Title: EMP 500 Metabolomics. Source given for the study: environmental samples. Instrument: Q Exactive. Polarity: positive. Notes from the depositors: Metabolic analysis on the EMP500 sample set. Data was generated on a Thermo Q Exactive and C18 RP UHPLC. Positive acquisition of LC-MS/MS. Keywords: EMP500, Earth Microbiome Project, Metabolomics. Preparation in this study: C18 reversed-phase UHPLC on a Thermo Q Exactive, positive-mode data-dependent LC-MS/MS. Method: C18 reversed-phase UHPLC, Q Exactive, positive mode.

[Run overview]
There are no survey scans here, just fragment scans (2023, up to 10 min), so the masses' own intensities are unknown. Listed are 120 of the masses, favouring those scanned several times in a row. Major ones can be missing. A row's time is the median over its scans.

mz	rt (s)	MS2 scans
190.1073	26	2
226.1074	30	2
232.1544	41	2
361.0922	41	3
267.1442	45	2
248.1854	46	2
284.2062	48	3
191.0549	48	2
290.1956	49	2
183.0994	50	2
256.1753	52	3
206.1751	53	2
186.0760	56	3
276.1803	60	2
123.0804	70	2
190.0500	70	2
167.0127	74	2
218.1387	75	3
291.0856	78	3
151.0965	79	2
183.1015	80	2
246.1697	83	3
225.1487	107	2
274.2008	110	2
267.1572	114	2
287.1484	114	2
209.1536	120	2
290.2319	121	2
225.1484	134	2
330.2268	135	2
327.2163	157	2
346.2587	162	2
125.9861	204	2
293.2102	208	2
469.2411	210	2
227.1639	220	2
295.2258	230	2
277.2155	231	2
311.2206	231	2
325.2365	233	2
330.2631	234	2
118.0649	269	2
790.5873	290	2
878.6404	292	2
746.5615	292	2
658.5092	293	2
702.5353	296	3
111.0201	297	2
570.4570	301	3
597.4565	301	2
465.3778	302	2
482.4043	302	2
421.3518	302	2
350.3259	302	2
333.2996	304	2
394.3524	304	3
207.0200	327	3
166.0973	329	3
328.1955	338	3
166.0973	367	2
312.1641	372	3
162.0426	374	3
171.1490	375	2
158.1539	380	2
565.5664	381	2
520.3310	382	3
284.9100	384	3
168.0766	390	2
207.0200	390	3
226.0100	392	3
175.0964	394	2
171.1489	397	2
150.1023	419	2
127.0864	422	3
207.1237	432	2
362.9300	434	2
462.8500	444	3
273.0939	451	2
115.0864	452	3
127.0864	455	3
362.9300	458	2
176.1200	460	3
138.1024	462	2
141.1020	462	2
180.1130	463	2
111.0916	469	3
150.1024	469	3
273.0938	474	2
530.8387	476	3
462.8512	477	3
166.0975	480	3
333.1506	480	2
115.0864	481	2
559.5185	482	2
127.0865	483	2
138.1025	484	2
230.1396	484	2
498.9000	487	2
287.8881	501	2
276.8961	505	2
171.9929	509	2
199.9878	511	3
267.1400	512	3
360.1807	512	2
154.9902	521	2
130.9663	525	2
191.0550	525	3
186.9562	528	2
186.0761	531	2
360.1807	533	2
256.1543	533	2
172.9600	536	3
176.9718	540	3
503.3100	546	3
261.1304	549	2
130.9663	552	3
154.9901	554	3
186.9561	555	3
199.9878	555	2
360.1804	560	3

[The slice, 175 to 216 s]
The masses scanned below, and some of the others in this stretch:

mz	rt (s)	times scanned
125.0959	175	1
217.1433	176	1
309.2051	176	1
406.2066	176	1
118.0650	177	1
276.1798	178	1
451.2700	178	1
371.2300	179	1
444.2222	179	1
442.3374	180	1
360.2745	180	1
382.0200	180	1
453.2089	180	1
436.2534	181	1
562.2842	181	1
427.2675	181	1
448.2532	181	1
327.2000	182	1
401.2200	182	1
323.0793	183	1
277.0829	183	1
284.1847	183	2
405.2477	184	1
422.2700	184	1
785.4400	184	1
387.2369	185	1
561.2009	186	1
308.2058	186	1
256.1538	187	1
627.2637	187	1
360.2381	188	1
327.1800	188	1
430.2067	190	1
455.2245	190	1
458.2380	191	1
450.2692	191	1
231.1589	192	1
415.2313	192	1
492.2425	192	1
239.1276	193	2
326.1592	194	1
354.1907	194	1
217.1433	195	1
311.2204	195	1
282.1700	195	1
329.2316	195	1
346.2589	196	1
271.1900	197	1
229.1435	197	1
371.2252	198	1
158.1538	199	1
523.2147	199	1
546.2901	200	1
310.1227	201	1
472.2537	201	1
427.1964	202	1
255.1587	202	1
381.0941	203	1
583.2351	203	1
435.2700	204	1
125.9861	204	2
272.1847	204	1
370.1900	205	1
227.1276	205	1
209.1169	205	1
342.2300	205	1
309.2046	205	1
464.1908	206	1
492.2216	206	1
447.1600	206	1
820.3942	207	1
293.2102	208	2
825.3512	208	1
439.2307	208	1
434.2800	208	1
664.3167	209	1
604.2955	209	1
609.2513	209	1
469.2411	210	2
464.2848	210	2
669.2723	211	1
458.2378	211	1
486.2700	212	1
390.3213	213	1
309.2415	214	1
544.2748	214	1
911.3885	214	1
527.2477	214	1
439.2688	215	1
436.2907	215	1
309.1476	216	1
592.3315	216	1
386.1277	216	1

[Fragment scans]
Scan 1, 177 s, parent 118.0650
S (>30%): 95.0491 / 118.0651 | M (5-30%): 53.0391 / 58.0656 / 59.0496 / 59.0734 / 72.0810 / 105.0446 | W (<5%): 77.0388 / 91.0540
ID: Fragment formulas: 91.0540 C7H7+, 77.0388 C6H5+, 53.0391 C4H5+. Ion formula C8H8N+; adduct and structure open.

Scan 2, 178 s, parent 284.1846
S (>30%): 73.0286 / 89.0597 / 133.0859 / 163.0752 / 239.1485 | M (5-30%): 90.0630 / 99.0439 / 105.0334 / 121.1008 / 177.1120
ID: Ion formula probably C15H26NO4+. A better scan would help confirm this. Estimated probability 0.87.

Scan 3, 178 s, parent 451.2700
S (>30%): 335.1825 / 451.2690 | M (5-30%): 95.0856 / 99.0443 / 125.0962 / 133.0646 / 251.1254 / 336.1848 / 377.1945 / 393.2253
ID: Ion formula probably C25H39O7+. A better scan would help confirm this.

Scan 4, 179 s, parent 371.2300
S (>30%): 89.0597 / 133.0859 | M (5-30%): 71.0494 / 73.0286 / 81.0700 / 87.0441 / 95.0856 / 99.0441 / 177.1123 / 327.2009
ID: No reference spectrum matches. Formula: undetermined. Fragments with one fitting formula: 133.0859 C6H13O3+, 99.0441 C5H7O2+, 89.0597 C4H9O2+, 81.0700 C6H9+, 73.0286 C3H5O2+. Commonly read as 133.0859 (polyethylene glycol unit), 89.0597 (polyethylene glycol unit), though other structures fit.

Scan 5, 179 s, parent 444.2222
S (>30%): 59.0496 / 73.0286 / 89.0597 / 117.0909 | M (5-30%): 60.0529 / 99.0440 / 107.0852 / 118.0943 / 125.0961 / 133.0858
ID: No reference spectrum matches. Tentative formulas, best first: C21H34NO9+, score 0.73. Top candidate: [M+NH4]+ of C21H30O9. Under C21H34NO9+: fragment formulas: 73.0286 C3H5O2+, 59.0496 C3H7O+.

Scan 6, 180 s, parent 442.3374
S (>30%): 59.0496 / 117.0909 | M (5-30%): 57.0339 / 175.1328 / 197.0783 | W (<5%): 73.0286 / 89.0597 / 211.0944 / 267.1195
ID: Fragments: 175.1328 C9H19O3+, 117.0909 C6H13O2+, 59.0496 C3H7O+, 57.0339 C3H5O+. Tentatively PPG (7), CC(O)COC(C)COC(C)COC(C)COC(C)COC(C)COC(C)CO (C21H44O8, [M+NH4]+). Estimated probability 0.69.
Structure candidates for C21H44O8 [M+NH4]+, most likely first: 0.69 PPG (7), CC(O)COC(C)COC(C)COC(C)COC(C)COC(C)COC(C)CO; 0.05 CC(O)COCC(C)OCC(C)OCC(C)OCC(C)OCC(C)OCC(C)O; 0.26 none of these

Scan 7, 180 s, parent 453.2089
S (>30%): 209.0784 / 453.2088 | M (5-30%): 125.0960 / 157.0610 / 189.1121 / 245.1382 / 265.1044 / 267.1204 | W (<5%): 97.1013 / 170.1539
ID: Peaks explained: 267.1204 C12H20NaO5+, 265.1044 C12H18NaO5+, 245.1382 C12H21O5+, 209.0784 C9H14NaO4+, 189.1121 C9H17O4+, 125.0960 C8H13O+. Likely formula C21H34O9 ([M+Na]+, ion C21H34NaO9+). Estimated probability 0.88.

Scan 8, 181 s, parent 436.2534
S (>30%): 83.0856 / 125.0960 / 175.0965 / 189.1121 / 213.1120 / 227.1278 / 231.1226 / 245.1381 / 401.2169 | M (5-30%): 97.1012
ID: Fragment formulas: 401.2169 C20H33O8+, 245.1381 C12H21O5+, 231.1226 C11H19O5+, 227.1278 C12H19O4+, 213.1120 C11H17O4+, 189.1121 C9H17O4+. Ion formula probably C20H38NO9+.

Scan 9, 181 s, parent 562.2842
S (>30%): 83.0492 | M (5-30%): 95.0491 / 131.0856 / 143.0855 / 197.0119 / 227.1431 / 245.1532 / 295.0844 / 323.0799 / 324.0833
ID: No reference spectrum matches. Formula: undetermined. Fragments with one fitting formula: 143.0855 C11H11+, 131.0856 C10H11+, 95.0491 C6H7O+, 83.0492 C5H7O+.

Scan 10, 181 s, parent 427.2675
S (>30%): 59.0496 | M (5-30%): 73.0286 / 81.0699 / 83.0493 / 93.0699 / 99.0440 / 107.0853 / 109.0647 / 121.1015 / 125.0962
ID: Ion formula probably C23H39O7+. This ion alone may not settle the call. Estimated probability 0.61.

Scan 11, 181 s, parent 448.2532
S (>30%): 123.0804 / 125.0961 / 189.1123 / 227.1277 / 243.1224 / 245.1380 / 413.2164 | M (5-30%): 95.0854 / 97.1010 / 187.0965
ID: Elutes with scan 7, and together they fit one molecule, C21H34O9, as [M+Na]+ there and [M+NH4]+ here. The ion is then C21H38NO9+.

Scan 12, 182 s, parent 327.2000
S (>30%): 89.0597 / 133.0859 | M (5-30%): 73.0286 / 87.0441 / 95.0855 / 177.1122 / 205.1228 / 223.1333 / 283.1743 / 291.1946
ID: Assigned product ions: 177.1122 C8H17O4+, 133.0859 C6H13O3+, 89.0597 C4H9O2+, 73.0286 C3H5O2+. Tentatively heptaethylene glycol, OCCOCCOCCOCCOCCOCCOCCO (C14H30O8, [M+H]+). Estimated probability 0.58.
Structure candidates for C14H30O8 [M+H]+, most likely first: 0.58 heptaethylene glycol, OCCOCCOCCOCCOCCOCCOCCO; 0.42 none of these

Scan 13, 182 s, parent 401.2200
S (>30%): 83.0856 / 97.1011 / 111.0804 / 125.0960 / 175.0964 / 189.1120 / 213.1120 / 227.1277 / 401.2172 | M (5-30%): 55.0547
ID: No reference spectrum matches. Formula: undetermined. Fragments with one fitting formula: 125.0960 C8H13O+, 111.0804 C7H11O+, 97.1011 C7H13+, 83.0856 C6H11+, 55.0547 C4H7+.

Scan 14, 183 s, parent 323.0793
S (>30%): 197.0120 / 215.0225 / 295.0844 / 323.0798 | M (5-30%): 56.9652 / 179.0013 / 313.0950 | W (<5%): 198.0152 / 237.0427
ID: Likely metal adduct ion. Estimated probability 0.71.

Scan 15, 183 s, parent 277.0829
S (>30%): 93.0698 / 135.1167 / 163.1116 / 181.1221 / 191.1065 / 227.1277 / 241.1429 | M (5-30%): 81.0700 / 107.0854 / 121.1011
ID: Ion formula probably C16H14NaO3+. This ion alone may not settle the call.

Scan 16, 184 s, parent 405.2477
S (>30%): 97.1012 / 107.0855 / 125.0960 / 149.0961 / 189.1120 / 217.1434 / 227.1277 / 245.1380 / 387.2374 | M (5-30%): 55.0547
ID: Fragments: 217.1434 C11H21O4+, 189.1120 C9H17O4+, 125.0960 C8H13O+, 97.1012 C7H13+. Ion formula probably C20H37O8+.

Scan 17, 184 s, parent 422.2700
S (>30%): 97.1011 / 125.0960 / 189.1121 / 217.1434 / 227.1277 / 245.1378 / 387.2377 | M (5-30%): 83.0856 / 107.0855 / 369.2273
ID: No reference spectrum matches. Formula: undetermined. Fragments with one fitting formula: 125.0960 C8H13O+, 107.0855 C8H11+, 97.1011 C7H13+, 83.0856 C6H11+.

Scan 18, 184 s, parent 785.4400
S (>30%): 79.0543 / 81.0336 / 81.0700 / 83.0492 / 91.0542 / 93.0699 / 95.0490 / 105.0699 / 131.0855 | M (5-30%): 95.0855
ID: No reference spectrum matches. Formula: undetermined. Fragments with one fitting formula: 95.0490 C6H7O+, 91.0542 C7H7+, 83.0492 C5H7O+, 81.0336 C5H5O+, 79.0543 C6H7+. Commonly read as 91.0542 (benzyl or tropylium), though other structures fit.

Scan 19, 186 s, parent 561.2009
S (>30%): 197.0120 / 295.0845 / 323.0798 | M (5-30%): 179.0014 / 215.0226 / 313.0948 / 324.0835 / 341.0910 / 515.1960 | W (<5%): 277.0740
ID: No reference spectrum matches. Tentative formulas, best first: C26H33N4O8S+, score 0.12.

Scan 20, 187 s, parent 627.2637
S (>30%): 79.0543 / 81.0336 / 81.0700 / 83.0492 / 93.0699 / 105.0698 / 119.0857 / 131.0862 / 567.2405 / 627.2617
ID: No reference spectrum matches. Tentative formulas, best first: C30H43O14+, score 0.82. Top candidate: [M+H]+ of C30H42O14. Under C30H43O14+: fragment formulas: 131.0862 C10H11+, 105.0698 C8H9+, 83.0492 C5H7O+.

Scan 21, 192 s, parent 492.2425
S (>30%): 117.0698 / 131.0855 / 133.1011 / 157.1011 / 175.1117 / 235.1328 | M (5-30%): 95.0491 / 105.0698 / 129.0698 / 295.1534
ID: Fragments: 235.1328 C14H19O3+, 175.1117 C12H15O+, 117.0698 C9H9+. Likely formula C22H34O11 ([M+NH4]+, ion C22H38NO11+). Estimated probability 0.87.

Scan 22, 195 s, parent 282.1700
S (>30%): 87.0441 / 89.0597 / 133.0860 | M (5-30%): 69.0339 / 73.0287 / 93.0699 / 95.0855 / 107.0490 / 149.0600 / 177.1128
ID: Assigned ions: 107.0490 C7H7O+, 95.0855 C7H11+, 87.0441 C4H7O2+, 73.0287 C3H5O2+. Likely formula C15H20O4 ([M+NH4]+, ion C15H24NO4+). Estimated probability 0.73.

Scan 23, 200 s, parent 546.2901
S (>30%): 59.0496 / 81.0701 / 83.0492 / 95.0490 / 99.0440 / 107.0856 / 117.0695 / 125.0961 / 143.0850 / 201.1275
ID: Ion formula probably C24H45NNaO11+. This ion alone may not settle the call. Estimated probability 0.51.

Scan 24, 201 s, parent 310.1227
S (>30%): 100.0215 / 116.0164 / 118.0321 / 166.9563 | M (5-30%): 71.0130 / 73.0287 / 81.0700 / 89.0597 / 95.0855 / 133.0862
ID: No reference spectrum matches. Formula: undetermined. Fragments with one fitting formula: 95.0855 C7H11+, 89.0597 C4H9O2+, 81.0700 C6H9+, 73.0287 C3H5O2+, 71.0130 C3H3O2+.

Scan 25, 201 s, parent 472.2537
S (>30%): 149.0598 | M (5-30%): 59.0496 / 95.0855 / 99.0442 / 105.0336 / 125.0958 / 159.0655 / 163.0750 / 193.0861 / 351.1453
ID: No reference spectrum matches. Tentative formulas, best first: C23H38NO9+, score 0.79. Top candidate: [M+NH4]+ of C23H34O9. Under C23H38NO9+: assigned ions: 163.0750 C10H11O2+, 159.0655 C7H11O4+, 149.0598 C9H9O2+.

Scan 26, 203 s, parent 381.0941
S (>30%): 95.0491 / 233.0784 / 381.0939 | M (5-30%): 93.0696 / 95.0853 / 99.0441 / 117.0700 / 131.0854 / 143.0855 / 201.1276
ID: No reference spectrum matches. Tentative formulas, best first: C14H22O10P+, score 0.63; C19H18NaO7+, score 0.18. Under C14H22O10P+: peaks explained: 233.0784 C6H18O7P+, 95.0491 C6H7O+.

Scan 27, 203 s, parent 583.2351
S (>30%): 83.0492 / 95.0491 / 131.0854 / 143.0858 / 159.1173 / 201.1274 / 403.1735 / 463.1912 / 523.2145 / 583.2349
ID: Likely formula C26H40O13 ([M+Na]+, ion C26H40NaO13+). This ion alone may not settle the call. Estimated probability 0.77.

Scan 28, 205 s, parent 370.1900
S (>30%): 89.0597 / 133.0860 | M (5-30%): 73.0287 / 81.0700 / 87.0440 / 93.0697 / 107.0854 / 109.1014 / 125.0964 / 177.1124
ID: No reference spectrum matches. Tentative formulas, best first: C15H32NO7S+, score 0.46. Fragments with one fitting formula: 133.0860 C6H13O3+, 107.0854 C8H11+, 89.0597 C4H9O2+, 87.0440 C4H7O2+, 81.0700 C6H9+. Commonly read as 133.0860 (polyethylene glycol unit), 89.0597 (polyethylene glycol unit), though other structures fit.

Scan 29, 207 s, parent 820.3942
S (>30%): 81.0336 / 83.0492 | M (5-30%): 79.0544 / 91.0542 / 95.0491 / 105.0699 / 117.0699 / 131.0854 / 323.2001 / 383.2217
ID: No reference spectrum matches. Formula: undetermined. Fragments with one fitting formula: 105.0699 C8H9+, 95.0491 C6H7O+, 83.0492 C5H7O+, 81.0336 C5H5O+, 79.0544 C6H7+.

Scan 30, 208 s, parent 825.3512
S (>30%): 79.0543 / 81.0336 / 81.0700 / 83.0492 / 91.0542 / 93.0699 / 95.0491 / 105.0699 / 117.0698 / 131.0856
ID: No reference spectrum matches. Formula: undetermined. Fragments with one fitting formula: 95.0491 C6H7O+, 91.0542 C7H7+, 83.0492 C5H7O+, 81.0336 C5H5O+, 79.0543 C6H7+. Commonly read as 91.0542 (benzyl or tropylium), though other structures fit.

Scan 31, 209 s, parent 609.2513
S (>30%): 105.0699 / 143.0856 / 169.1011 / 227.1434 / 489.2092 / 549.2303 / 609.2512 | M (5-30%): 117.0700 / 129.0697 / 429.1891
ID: Assigned ions: 489.2092 C24H34NaO9+, 227.1434 C16H19O+, 143.0856 C11H11+. Likely formula C28H42O13 ([M+Na]+, ion C28H42NaO13+). Estimated probability 0.85.

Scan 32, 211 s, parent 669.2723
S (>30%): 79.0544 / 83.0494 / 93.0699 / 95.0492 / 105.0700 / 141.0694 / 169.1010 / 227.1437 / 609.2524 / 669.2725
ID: Likely formula C30H46O15 ([M+Na]+, ion C30H46NaO15+). This ion alone may not settle the call. Estimated probability 0.82.

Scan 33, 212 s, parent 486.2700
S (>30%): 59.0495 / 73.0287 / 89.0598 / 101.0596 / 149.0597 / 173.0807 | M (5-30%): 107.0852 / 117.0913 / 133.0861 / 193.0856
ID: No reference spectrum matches. Tentative formulas, best first: C24H40NO9+, score 0.81. Top candidate: [M+NH4]+ of C24H36O9. Under C24H40NO9+: assigned product ions: 149.0597 C9H9O2+, 89.0598 C4H9O2+, 73.0287 C3H5O2+.

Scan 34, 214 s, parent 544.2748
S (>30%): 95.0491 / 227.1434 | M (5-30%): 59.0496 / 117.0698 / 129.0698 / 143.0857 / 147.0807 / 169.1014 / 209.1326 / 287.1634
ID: Peaks explained: 227.1434 C16H19O+, 169.1014 C13H13+, 143.0857 C11H11+, 95.0491 C6H7O+. Ion formula probably C26H42NO11+. Estimated probability 0.81.

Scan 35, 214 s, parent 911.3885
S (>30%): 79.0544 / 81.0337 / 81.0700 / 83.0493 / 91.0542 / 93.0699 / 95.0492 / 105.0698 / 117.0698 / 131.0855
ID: Ion formula probably C42H64NaO20+. This ion alone may not settle the call. Estimated probability 0.51.

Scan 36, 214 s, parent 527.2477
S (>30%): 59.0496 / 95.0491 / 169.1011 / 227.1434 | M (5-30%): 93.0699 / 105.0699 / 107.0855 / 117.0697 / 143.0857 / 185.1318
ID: Peaks explained: 227.1434 C16H19O+, 169.1011 C13H13+, 95.0491 C6H7O+, 59.0496 C3H7O+. Likely formula C26H38O11 ([M+H]+, ion C26H39O11+). Estimated probability 0.87.

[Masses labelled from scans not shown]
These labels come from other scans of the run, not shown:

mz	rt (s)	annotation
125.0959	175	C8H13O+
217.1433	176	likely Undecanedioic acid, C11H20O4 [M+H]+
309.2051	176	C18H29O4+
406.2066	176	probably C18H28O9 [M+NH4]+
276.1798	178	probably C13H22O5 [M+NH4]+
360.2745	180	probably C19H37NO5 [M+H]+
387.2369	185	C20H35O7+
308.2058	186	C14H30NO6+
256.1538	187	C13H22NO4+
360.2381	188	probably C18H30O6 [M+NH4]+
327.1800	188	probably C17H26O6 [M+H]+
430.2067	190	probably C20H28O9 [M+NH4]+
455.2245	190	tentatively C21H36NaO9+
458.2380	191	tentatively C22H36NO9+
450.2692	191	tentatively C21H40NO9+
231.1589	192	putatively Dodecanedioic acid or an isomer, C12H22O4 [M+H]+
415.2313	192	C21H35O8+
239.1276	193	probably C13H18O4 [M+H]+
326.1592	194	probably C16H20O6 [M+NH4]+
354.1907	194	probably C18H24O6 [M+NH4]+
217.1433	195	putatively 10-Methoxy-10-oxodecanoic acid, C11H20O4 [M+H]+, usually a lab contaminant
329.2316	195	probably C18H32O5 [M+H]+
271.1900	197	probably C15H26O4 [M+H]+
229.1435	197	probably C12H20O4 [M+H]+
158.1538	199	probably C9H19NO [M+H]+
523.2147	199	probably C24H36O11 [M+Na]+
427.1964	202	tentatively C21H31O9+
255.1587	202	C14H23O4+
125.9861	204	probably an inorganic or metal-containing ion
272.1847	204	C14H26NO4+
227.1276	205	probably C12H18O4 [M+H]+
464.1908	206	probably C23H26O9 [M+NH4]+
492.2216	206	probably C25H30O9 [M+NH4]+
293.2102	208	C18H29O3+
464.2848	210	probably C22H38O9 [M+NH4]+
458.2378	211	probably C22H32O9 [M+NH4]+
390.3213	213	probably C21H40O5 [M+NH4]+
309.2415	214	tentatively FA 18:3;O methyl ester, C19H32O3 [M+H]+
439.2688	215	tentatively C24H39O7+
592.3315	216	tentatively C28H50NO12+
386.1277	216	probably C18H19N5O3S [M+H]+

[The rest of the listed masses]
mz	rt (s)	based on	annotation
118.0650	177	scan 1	probably C8H8N+
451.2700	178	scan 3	tentatively C25H39O7+
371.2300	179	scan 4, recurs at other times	unlabelled (perhaps background, or a peak's tail)
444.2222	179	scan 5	unlabelled
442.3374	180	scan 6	tentatively PPG (7), C21H44O8 [M+NH4]+, usually a lab contaminant
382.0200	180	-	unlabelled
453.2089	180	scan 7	probably C21H34O9 [M+Na]+
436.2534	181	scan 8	tentatively C20H38NO9+
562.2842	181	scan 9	unlabelled
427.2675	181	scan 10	tentatively C23H39O7+
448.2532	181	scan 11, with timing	probably [M+NH4]+ of the molecule that gives 453.2089 (C21H34O9)
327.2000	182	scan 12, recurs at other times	tentatively heptaethylene glycol, C14H30O8 [M+H]+, usually a lab contaminant (perhaps background, or a peak's tail)
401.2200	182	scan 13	unlabelled
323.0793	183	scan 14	probably a metal adduct ion
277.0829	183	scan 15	tentatively C16H14NaO3+
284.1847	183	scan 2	tentatively C15H26NO4+
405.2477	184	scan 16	tentatively C20H37O8+
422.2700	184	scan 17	unlabelled
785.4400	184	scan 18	unlabelled
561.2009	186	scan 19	unlabelled
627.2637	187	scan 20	unlabelled
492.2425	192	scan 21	probably C22H34O11 [M+NH4]+
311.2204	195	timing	probably [M+H-H2O]+ of the molecule that gives 329.2316 (C18H32O5)
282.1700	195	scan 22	probably C15H20O4 [M+NH4]+
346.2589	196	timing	probably [M+NH4]+ of the molecule that gives 329.2316 (C18H32O5)
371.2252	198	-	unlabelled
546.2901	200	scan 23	tentatively C24H45NNaO11+
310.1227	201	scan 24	unlabelled
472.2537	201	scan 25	unlabelled
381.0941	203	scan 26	unlabelled
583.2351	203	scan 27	probably C26H40O13 [M+Na]+
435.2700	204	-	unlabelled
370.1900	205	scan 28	unlabelled
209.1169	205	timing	probably [M+H-H2O]+ of the molecule that gives 227.1276 (C12H18O4)
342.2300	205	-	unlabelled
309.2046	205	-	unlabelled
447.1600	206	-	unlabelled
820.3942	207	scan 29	unlabelled
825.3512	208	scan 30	unlabelled
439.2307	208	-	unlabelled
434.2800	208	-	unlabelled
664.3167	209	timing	probably [M+NH4]+ of the molecule that gives 669.2723 (C30H46O15)
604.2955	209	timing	probably [M+NH4]+ of the molecule that gives 609.2513 (C28H42O13)
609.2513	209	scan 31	probably C28H42O13 [M+Na]+
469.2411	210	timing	probably [M+Na]+ of the molecule that gives 464.2848 (C22H38O9)
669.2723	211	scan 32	probably C30H46O15 [M+Na]+
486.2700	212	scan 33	unlabelled
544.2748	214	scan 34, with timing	probably [M+NH4]+ of the molecule that gives 527.2477 (C26H38O11)
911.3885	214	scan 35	tentatively C42H64NaO20+
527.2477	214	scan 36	probably C26H38O11 [M+H]+
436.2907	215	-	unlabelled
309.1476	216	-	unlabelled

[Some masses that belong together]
- At 180 s, 2 masses probably come from one molecule, C21H34O9: 453.2089 [M+Na]+ and 448.2532 [M+NH4]+.
- At 195 s, 3 masses probably come from one molecule, C18H32O5: 329.2316 [M+H]+, 346.2589 [M+NH4]+ and 311.2204 [M+H-H2O]+.
- At 205 s, 2 masses probably come from one molecule, C12H18O4: 227.1276 [M+H]+ and 209.1169 [M+H-H2O]+.
- At 209 s, 2 masses probably come from one molecule, C28H42O13: 609.2513 [M+Na]+ and 604.2955 [M+NH4]+.
- At 210 s, 2 masses probably come from one molecule, C22H38O9: 464.2848 [M+NH4]+ and 469.2411 [M+Na]+.
- At 211 s, 2 masses probably come from one molecule, C30H46O15: 669.2723 [M+Na]+ and 664.3167 [M+NH4]+.
- At 214 s, 2 masses probably come from one molecule, C26H38O11: 527.2477 [M+H]+ and 544.2748 [M+NH4]+.